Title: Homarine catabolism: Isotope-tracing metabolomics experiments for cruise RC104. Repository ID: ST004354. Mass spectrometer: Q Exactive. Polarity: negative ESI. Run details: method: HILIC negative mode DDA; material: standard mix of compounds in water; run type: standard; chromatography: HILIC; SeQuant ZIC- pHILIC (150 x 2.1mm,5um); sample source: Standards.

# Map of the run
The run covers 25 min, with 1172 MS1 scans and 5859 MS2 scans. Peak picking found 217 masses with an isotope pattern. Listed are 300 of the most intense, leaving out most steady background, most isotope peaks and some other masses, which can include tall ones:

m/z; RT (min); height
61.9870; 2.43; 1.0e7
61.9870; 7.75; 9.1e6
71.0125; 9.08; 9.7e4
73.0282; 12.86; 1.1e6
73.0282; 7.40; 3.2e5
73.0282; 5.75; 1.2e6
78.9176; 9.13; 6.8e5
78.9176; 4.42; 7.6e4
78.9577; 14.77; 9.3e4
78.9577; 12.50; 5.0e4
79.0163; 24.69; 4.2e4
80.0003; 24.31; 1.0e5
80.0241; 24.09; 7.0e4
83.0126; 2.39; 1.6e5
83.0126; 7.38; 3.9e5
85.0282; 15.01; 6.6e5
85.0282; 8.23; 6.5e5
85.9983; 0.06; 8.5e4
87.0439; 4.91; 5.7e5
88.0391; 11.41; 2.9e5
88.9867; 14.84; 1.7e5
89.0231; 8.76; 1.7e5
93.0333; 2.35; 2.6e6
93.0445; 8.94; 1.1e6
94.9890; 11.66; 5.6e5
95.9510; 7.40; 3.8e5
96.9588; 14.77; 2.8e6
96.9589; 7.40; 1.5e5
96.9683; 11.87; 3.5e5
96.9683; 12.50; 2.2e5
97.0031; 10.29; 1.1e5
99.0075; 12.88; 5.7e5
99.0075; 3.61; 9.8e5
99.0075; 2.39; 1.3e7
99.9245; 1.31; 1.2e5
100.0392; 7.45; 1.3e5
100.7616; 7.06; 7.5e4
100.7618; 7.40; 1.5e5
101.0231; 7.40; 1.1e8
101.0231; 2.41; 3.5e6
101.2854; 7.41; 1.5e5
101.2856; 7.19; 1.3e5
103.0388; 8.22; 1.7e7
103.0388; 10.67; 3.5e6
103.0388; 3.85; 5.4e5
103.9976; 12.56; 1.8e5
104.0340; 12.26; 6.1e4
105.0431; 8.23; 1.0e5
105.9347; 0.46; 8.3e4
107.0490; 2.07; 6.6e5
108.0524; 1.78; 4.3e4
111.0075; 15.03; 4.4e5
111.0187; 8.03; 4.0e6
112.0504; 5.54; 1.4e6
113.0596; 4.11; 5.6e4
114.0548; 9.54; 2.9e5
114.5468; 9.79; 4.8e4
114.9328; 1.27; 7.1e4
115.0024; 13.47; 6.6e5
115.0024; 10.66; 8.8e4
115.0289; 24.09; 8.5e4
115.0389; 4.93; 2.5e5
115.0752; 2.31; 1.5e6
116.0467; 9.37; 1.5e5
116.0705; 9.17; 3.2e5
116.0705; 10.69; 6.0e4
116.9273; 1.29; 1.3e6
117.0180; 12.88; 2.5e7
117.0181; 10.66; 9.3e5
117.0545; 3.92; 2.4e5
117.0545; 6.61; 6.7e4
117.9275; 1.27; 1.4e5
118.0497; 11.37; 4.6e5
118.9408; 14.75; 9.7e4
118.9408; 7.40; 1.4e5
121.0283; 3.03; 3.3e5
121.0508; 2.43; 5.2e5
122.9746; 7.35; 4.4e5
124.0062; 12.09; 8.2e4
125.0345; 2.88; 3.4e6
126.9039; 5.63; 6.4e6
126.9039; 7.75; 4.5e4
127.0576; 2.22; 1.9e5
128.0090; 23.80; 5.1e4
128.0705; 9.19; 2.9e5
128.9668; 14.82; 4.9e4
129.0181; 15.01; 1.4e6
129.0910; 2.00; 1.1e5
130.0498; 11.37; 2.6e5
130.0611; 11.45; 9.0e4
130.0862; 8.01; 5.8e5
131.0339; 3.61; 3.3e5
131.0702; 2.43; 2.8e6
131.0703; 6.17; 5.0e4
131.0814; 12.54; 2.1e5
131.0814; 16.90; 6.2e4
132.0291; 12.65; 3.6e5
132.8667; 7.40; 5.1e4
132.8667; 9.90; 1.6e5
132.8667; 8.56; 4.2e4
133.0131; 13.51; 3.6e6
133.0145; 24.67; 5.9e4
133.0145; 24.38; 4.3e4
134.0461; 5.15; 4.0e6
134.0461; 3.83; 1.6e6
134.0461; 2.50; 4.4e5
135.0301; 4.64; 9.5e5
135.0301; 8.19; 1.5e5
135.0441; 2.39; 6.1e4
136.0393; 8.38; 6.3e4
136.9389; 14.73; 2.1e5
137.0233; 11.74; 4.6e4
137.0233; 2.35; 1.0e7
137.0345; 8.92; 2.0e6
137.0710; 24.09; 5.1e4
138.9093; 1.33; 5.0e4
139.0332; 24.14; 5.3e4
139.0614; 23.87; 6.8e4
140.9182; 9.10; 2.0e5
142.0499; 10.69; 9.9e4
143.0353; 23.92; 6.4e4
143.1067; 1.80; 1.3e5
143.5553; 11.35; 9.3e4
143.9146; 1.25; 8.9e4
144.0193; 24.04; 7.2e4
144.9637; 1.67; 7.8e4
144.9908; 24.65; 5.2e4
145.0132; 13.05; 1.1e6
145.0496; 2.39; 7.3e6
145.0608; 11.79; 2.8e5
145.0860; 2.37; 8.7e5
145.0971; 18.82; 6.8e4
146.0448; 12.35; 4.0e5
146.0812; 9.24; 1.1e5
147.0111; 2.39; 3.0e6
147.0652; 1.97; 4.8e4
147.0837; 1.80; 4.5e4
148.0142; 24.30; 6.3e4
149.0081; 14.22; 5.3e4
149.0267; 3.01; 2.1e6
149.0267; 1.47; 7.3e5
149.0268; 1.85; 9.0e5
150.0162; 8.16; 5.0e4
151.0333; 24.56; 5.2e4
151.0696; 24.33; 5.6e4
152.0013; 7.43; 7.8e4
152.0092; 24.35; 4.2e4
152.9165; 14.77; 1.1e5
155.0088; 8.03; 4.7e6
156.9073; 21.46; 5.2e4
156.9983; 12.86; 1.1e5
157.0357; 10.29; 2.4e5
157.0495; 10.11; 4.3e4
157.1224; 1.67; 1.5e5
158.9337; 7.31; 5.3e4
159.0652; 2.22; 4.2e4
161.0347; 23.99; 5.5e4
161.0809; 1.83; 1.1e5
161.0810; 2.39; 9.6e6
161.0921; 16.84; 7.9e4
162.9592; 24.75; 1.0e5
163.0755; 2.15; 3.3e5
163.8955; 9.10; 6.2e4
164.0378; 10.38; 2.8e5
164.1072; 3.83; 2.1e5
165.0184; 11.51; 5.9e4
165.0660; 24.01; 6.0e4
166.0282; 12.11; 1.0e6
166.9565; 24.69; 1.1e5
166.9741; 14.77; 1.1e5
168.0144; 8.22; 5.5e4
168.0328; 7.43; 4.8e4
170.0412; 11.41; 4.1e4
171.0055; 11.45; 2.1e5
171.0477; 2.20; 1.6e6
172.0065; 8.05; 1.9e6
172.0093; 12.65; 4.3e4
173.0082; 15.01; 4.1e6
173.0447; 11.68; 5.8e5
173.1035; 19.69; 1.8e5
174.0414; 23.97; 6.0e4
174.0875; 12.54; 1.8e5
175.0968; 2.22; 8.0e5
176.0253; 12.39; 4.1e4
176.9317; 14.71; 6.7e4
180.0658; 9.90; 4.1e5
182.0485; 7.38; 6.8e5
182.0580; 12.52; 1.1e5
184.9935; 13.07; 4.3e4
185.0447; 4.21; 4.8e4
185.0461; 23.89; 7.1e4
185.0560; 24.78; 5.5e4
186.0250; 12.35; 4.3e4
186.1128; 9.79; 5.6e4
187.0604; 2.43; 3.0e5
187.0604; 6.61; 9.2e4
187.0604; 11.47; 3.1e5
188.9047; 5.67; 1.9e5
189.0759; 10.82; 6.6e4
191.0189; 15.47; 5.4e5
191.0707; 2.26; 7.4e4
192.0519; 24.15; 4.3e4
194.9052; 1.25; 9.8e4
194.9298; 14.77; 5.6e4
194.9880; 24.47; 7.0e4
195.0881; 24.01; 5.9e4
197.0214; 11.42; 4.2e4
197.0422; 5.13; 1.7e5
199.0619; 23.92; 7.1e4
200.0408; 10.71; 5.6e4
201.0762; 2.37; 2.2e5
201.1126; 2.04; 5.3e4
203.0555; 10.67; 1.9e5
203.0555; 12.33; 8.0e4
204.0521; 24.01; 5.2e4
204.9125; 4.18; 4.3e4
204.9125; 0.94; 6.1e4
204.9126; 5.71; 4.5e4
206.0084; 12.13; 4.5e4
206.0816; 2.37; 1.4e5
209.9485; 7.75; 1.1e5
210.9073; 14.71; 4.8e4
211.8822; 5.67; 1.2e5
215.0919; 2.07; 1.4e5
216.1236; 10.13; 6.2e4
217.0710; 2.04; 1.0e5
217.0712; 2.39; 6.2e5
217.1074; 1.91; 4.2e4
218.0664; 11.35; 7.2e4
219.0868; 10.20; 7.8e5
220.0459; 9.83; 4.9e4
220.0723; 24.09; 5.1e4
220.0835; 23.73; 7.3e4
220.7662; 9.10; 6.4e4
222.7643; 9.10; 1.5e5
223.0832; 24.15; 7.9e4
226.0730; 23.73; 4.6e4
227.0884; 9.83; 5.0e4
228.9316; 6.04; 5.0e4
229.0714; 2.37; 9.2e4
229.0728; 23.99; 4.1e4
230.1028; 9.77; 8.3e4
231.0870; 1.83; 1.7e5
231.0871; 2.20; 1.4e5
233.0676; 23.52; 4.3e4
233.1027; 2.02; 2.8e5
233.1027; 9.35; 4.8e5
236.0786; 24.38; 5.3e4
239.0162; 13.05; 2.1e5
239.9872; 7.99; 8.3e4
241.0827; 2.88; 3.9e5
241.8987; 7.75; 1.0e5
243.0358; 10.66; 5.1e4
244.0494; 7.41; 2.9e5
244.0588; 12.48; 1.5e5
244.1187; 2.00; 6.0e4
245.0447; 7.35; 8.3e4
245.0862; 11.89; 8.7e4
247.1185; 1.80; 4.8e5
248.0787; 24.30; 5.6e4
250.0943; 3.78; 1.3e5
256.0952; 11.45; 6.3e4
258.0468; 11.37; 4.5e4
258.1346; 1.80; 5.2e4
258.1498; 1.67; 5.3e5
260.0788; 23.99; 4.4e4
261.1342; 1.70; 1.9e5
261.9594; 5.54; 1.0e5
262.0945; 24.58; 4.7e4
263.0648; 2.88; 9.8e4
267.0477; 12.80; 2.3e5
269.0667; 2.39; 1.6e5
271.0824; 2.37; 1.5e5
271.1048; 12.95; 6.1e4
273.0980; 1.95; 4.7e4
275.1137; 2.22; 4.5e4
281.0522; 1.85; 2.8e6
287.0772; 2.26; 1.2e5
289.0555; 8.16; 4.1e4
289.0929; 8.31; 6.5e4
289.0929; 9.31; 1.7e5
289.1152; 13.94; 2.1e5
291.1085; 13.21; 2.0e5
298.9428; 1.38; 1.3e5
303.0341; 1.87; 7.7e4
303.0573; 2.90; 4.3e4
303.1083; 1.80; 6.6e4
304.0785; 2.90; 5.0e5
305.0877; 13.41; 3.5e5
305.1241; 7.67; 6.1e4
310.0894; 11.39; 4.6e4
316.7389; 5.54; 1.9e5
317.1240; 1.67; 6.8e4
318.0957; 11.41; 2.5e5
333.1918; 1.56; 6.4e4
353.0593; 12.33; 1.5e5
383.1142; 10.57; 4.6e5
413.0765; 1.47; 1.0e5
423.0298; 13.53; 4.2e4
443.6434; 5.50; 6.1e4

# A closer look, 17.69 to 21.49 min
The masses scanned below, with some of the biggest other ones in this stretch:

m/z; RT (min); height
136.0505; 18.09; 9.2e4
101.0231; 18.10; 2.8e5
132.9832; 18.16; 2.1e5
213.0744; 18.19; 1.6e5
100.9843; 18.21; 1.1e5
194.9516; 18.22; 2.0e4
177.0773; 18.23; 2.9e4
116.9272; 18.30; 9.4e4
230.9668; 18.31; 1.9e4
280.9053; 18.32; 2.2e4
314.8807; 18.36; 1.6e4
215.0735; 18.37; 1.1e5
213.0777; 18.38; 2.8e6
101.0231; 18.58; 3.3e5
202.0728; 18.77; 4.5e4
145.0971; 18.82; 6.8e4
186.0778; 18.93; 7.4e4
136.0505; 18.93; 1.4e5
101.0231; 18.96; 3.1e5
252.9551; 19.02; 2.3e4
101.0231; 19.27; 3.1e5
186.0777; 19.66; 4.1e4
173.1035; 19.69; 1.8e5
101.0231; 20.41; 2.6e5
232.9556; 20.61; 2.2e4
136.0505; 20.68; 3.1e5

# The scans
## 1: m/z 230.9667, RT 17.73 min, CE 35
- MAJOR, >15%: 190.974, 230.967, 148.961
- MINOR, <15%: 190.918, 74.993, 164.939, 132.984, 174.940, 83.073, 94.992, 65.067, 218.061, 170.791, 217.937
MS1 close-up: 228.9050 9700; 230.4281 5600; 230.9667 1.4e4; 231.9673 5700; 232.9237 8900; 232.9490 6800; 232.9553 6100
Likely inorganic or metal-containing ion. A better scan would help confirm this. Estimated probability 0.78.

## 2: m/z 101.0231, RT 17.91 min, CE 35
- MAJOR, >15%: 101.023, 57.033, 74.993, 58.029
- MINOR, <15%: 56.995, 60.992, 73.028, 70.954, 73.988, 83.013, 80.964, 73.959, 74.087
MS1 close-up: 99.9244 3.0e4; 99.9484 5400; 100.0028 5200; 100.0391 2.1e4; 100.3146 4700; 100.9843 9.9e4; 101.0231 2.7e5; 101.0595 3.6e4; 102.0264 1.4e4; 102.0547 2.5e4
The ion is C4H5O3-. Estimated probability 0.92.
Annotated peaks:
- 101.023 = precursor
- 83.013 = C4H3O2- (loss of H2O)
- 73.028 = C3H5O2- (loss of CO)
- 60.992 = CHO3- (loss of C3H4)
- 57.033 = C3H5O- (loss of CO2)

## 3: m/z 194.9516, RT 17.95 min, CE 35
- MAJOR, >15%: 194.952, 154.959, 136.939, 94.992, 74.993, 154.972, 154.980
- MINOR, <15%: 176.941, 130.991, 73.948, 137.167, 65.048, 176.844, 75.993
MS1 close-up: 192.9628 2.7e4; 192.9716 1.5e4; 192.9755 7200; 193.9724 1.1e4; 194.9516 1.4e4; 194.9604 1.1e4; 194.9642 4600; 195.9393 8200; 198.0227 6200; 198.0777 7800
Likely inorganic or metal-containing ion. Estimated probability 0.80. The spectrum may be mixed.

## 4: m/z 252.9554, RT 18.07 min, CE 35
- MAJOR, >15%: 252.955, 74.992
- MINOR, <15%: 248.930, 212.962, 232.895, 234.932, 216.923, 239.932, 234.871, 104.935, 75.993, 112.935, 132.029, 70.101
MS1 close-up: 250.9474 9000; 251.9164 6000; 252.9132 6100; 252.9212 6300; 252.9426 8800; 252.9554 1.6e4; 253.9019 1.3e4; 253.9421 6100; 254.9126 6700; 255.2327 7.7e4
Likely inorganic or metal-containing ion. Estimated probability 0.65. The spectrum may be mixed.

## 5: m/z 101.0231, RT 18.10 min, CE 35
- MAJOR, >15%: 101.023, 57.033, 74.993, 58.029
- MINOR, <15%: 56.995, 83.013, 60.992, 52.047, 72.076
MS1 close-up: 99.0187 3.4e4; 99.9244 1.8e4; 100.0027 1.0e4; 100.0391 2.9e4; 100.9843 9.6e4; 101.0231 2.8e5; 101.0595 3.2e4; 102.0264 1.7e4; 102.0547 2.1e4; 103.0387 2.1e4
The ion is C4H5O3-. Estimated probability 0.92.
Annotated peaks:
- 101.023 = precursor
- 83.013 = C4H3O2- (loss of H2O)
- 60.992 = CHO3- (loss of C3H4)
- 57.033 = C3H5O- (loss of CO2)

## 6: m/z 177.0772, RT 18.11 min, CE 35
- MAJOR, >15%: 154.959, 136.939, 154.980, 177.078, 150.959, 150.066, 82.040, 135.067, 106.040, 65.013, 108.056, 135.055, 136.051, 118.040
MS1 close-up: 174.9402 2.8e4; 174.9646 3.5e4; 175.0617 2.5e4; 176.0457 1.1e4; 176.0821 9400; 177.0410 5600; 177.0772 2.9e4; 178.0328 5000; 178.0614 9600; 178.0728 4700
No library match. No confident formula. By mass alone: 82.040 C3H4N3-.

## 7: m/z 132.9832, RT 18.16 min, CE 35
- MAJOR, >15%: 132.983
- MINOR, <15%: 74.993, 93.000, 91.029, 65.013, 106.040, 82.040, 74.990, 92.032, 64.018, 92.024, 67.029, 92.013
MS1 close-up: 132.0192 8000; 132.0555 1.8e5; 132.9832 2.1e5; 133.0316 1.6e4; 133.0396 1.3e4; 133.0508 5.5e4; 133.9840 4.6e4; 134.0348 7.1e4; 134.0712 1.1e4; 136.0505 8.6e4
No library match. No confident formula.

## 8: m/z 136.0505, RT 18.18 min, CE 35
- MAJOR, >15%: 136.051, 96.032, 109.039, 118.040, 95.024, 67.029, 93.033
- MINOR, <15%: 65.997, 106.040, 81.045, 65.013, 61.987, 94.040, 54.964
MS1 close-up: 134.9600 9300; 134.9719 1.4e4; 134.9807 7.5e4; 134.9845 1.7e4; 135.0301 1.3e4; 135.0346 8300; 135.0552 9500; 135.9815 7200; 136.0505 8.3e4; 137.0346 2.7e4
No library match. Candidate ion formulas, none certain: C6H6N3O-, score 0.88. Assuming C6H6N3O-: assigned product ions: 118.040 C6H4N3-, 109.039 C5H5N2O-, 106.040 C5H4N3-, 95.024 C4H3N2O-, 94.040 C4H4N3-, 81.045 C4H5N2-, 67.029 C3H3N2-, 65.997 C3NO-, 65.013 C3HN2-. Neutral losses: H2O to 118.040, HCN to 109.039, CH2O to 106.040, C2H2O to 94.040.

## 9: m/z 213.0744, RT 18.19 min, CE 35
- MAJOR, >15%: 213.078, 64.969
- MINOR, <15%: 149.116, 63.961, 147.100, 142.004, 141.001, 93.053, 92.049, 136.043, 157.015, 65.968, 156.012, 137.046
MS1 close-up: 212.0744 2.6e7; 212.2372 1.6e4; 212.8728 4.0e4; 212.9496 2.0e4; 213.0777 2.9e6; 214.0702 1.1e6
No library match. No confident formula. By mass alone: 92.049 C6H6N-. The spectrum may be mixed.

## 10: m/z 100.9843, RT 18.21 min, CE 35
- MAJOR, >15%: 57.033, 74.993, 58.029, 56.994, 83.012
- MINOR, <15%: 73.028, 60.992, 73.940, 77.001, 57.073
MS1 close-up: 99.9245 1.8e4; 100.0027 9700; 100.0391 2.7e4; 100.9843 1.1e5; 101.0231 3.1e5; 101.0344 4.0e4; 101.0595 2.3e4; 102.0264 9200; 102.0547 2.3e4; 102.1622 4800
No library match. No confident formula. The spectrum may be mixed.

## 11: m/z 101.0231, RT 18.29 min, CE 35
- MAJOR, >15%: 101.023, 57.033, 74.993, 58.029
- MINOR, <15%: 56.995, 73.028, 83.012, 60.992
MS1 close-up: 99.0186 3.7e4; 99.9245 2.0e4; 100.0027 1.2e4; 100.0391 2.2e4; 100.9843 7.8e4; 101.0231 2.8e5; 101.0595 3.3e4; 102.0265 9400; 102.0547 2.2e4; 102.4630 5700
The ion is C4H5O3-. Estimated probability 0.92.
Annotated peaks:
- 101.023 = precursor
- 83.012 = C4H3O2- (loss of H2O)
- 73.028 = C3H5O2- (loss of CO)
- 60.992 = CHO3- (loss of C3H4)
- 57.033 = C3H5O- (loss of CO2)

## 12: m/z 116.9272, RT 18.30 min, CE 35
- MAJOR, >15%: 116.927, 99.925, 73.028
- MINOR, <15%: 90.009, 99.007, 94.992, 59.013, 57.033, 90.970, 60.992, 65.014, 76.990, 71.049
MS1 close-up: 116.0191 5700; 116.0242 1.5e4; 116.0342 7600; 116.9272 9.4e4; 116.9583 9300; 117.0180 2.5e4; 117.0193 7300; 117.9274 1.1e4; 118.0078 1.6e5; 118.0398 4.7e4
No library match. No confident formula.

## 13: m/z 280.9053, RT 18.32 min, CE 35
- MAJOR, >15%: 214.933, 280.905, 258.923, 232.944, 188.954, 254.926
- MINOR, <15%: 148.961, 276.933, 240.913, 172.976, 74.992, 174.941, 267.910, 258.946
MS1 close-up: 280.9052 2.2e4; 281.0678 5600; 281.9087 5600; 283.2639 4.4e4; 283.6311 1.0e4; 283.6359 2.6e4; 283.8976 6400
Likely inorganic or metal-containing ion. Estimated probability 0.80.

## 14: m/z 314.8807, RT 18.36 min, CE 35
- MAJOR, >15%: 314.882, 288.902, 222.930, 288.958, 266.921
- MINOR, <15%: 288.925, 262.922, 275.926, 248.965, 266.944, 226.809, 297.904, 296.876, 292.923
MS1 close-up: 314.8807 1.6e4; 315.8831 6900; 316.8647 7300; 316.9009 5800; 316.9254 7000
Likely inorganic or metal-containing ion. Estimated probability 0.80.

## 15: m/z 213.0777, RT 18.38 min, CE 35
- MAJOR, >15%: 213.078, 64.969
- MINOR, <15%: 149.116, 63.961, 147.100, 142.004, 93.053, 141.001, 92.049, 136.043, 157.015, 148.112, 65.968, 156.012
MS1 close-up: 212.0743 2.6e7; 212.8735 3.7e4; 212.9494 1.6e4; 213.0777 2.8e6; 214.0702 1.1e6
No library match. No confident formula. By mass alone: 148.112 C10H14N-, 92.049 C6H6N-.

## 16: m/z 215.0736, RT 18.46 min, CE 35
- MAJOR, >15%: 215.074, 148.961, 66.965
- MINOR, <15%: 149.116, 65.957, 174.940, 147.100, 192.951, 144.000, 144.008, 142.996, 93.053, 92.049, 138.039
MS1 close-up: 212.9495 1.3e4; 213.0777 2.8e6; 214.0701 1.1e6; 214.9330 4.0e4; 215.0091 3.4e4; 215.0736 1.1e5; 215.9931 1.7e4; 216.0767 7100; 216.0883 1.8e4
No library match. No confident formula.

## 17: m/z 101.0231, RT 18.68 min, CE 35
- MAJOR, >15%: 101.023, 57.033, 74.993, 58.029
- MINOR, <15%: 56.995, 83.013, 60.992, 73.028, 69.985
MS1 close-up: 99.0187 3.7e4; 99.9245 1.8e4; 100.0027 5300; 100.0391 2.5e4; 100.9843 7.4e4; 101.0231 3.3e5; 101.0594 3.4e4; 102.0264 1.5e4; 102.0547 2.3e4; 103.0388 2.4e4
The ion is C4H5O3-. Estimated probability 0.92.
Annotated peaks:
- 101.023 = precursor
- 83.013 = C4H3O2- (loss of H2O)
- 73.028 = C3H5O2- (loss of CO)
- 60.992 = CHO3- (loss of C3H4)
- 57.033 = C3H5O- (loss of CO2)

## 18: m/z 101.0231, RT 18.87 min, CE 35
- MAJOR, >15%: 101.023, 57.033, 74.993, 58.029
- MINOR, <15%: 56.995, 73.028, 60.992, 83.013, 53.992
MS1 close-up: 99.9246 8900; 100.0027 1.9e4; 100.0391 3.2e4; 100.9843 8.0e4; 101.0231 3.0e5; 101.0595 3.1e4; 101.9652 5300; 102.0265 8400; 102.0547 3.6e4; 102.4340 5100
The ion is C4H5O3-. Estimated probability 0.92.
Annotated peaks:
- 101.023 = precursor
- 83.013 = C4H3O2- (loss of H2O)
- 73.028 = C3H5O2- (loss of CO)
- 60.992 = CHO3- (loss of C3H4)
- 57.033 = C3H5O- (loss of CO2)

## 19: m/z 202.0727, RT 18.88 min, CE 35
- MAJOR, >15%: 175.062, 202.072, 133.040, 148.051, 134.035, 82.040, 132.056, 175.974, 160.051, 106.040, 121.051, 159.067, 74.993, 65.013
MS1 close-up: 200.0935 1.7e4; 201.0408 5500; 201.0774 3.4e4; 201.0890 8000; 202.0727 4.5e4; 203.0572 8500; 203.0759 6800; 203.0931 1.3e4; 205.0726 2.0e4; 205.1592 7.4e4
Ion C9H8N5O-, likely [M-H]- of C9H9N5O; structure open. Estimated probability 0.92.
Annotated peaks:
- 202.072 = precursor
- 175.062 = C8H7N4O- (loss of HCN)
- 160.051 = C8H6N3O- (loss of CH2N2)
- 159.067 = C8H7N4- (loss of HNCO)
- 148.051 = C7H6N3O- (loss of C2H2N2)
- 134.035 = C6H4N3O- (loss of C3H4N2)
- 133.040 = C7H5N2O- (loss of C2H3N3)
- 132.056 = C7H6N3- (loss of C2H2N2O)
- 121.051 = C5H5N4- (loss of C4H3NO)
- 106.040 = C5H4N3- (loss of C4H4N2O)
- 82.040 = C3H4N3-
- 65.013 = C3HN2-

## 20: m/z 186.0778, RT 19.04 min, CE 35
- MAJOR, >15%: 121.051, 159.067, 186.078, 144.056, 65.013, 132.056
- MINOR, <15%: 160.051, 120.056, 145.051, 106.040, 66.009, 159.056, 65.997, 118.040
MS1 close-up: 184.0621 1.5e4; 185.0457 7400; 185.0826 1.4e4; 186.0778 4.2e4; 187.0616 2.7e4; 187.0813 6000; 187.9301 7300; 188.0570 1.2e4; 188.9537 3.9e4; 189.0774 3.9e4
Ion C9H8N5-, likely [M-H]- of C9H9N5; structure open. Estimated probability 0.90.
Annotated peaks:
- 186.078 = precursor
- 159.067 = C8H7N4- (loss of HCN)
- 145.051 = C7H5N4- (loss of C2H3N)
- 144.056 = C8H6N3- (loss of CH2N2)
- 132.056 = C7H6N3- (loss of C2H2N2)
- 121.051 = C5H5N4- (loss of C4H3N)
- 120.056 = C6H6N3- (loss of C3H2N2)
- 118.040 = C6H4N3- (loss of C3H4N2)
- 106.040 = C5H4N3- (loss of C4H4N2)
- 65.013 = C3HN2-

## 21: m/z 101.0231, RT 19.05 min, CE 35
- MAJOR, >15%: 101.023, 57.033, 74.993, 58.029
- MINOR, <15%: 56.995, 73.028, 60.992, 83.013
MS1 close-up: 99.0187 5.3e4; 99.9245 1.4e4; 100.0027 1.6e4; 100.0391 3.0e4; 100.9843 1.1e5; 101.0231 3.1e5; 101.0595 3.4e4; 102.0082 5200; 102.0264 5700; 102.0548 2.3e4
The ion is C4H5O3-. Estimated probability 0.92.
Annotated peaks:
- 101.023 = precursor
- 83.013 = C4H3O2- (loss of H2O)
- 73.028 = C3H5O2- (loss of CO)
- 60.992 = CHO3- (loss of C3H4)
- 57.033 = C3H5O- (loss of CO2)

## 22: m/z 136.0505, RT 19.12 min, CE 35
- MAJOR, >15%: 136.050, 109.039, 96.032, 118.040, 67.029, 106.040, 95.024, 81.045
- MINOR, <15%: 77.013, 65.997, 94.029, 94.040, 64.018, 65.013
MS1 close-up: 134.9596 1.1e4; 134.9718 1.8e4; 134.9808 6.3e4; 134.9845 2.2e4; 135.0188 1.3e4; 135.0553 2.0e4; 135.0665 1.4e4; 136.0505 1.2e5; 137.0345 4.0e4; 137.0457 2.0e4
The ion is C6H6N3O-. Estimated probability 0.91.
Annotated peaks:
- 136.050 = precursor
- 118.040 = C6H4N3- (loss of H2O)
- 109.039 = C5H5N2O- (loss of HCN)
- 106.040 = C5H4N3- (loss of CH2O)
- 96.032 = C4H4N2O-•
- 95.024 = C4H3N2O- (loss of C2H3N)
- 94.040 = C4H4N3- (loss of C2H2O)
- 94.029 = C5H4NO- (loss of CH2N2)
- 81.045 = C4H5N2- (loss of C2HNO)
- 77.013 = C4HN2- (loss of C2H5NO)
- 67.029 = C3H3N2- (loss of C3H3NO)
- 65.997 = C3NO- (loss of C3H6N2)
- 65.013 = C3HN2- (loss of C3H5NO)
- 64.018 = C4H2N- (loss of C2H4N2O)

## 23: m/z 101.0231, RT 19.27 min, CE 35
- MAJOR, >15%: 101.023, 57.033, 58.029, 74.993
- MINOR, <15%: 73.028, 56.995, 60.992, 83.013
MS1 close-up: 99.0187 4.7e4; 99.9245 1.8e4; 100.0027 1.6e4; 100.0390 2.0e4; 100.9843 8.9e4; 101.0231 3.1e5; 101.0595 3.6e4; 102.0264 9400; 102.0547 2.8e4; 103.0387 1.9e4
The ion is C4H5O3-. Estimated probability 0.92.
Annotated peaks:
- 101.023 = precursor
- 83.013 = C4H3O2- (loss of H2O)
- 73.028 = C3H5O2- (loss of CO)
- 60.992 = CHO3- (loss of C3H4)
- 57.033 = C3H5O- (loss of CO2)

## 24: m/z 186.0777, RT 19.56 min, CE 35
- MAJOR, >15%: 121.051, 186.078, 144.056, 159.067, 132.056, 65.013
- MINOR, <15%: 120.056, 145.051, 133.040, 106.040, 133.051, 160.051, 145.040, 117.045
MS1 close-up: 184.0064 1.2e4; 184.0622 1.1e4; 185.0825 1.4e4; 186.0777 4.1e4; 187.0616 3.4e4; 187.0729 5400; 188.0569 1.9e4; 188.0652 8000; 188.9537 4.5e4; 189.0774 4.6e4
Ion C9H8N5-, likely [M-H]- of C9H9N5; structure open. Estimated probability 0.92.
Annotated peaks:
- 186.078 = precursor
- 159.067 = C8H7N4- (loss of HCN)
- 145.051 = C7H5N4- (loss of C2H3N)
- 144.056 = C8H6N3- (loss of CH2N2)
- 133.051 = C6H5N4- (loss of C3H3N)
- 132.056 = C7H6N3- (loss of C2H2N2)
- 121.051 = C5H5N4- (loss of C4H3N)
- 120.056 = C6H6N3- (loss of C3H2N2)
- 117.045 = C7H5N2- (loss of C2H3N3)
- 106.040 = C5H4N3- (loss of C4H4N2)
- 65.013 = C3HN2-

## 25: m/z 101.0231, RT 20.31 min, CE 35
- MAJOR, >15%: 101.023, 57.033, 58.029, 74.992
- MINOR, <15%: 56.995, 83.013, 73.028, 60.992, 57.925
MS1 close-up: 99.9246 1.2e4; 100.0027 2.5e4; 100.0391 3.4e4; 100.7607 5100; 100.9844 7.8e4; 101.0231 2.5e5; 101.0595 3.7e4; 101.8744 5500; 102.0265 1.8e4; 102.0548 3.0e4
The ion is C4H5O3-. Estimated probability 0.92.
Annotated peaks:
- 101.023 = precursor
- 83.013 = C4H3O2- (loss of H2O)
- 73.028 = C3H5O2- (loss of CO)
- 60.992 = CHO3- (loss of C3H4)
- 57.033 = C3H5O- (loss of CO2)

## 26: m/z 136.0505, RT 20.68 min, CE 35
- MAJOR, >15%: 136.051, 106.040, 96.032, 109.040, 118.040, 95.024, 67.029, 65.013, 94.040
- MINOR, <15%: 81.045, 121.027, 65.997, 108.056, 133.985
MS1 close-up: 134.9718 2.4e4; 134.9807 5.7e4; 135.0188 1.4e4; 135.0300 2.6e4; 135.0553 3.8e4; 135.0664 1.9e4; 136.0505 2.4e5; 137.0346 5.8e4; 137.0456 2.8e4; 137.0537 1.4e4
Tentative composition C6H6N3O-. May be an in-source fragment. Estimated probability 0.82.
Annotated peaks:
- 136.051 = precursor
- 121.027 = C5H3N3O-•
- 118.040 = C6H4N3- (loss of H2O)
- 109.040 = C5H5N2O- (loss of HCN)
- 108.056 = C5H6N3- (loss of CO)
- 106.040 = C5H4N3- (loss of CH2O)
- 96.032 = C4H4N2O-•
- 95.024 = C4H3N2O- (loss of C2H3N)
- 94.040 = C4H4N3- (loss of C2H2O)
- 81.045 = C4H5N2- (loss of C2HNO)
- 67.029 = C3H3N2- (loss of C3H3NO)
- 65.997 = C3NO- (loss of C3H6N2)
- 65.013 = C3HN2- (loss of C3H5NO)

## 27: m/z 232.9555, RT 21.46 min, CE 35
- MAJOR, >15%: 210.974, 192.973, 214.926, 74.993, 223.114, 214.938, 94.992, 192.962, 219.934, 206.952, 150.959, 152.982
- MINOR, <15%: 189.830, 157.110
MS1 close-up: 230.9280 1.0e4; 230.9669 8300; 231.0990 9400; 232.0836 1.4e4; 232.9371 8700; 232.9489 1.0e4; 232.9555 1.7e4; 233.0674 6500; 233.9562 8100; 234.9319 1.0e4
Likely inorganic or metal-containing ion. Estimated probability 0.65. The spectrum may be mixed.

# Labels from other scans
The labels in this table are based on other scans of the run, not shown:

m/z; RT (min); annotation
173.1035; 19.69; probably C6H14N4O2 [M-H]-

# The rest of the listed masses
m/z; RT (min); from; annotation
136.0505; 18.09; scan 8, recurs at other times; unassigned (perhaps background, or a peak's tail)
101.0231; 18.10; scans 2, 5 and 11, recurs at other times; C4H5O3- (perhaps background, or a peak's tail)
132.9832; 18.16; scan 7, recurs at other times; unassigned (perhaps background, or a peak's tail)
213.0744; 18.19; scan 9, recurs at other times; unassigned (perhaps background, or a peak's tail)
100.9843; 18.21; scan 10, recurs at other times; unassigned (perhaps background, or a peak's tail)
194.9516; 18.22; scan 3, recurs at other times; probably an inorganic or metal-containing ion (perhaps background, or a peak's tail)
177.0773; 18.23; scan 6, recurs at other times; unassigned (perhaps background, or a peak's tail)
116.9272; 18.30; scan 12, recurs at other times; unassigned (perhaps background, or a peak's tail)
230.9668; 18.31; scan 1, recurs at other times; probably an inorganic or metal-containing ion (perhaps background, or a peak's tail)
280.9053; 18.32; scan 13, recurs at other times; probably an inorganic or metal-containing ion (perhaps background, or a peak's tail)
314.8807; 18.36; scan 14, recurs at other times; probably an inorganic or metal-containing ion (perhaps background, or a peak's tail)
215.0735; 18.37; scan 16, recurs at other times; unassigned (perhaps background, or a peak's tail)
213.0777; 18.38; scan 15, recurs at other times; unassigned (perhaps background, or a peak's tail)
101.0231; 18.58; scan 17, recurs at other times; C4H5O3- (perhaps background, or a peak's tail)
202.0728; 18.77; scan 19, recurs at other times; probably C9H9N5O [M-H]- (perhaps background, or a peak's tail)
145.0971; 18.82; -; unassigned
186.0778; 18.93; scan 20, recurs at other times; probably C9H9N5 [M-H]- (perhaps background, or a peak's tail)
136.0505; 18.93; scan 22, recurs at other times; C6H6N3O- (perhaps background, or a peak's tail)
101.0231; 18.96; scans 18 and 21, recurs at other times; C4H5O3- (perhaps background, or a peak's tail)
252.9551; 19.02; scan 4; probably an inorganic or metal-containing ion
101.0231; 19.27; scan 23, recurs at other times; C4H5O3- (perhaps background, or a peak's tail)
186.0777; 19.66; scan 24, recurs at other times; probably C9H9N5 [M-H]- (perhaps background, or a peak's tail)
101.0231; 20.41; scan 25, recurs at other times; C4H5O3- (perhaps background, or a peak's tail)
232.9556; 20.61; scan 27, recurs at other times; probably an inorganic or metal-containing ion (perhaps background, or a peak's tail)
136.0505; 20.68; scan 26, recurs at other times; tentatively C6H6N3O- (perhaps background, or a peak's tail)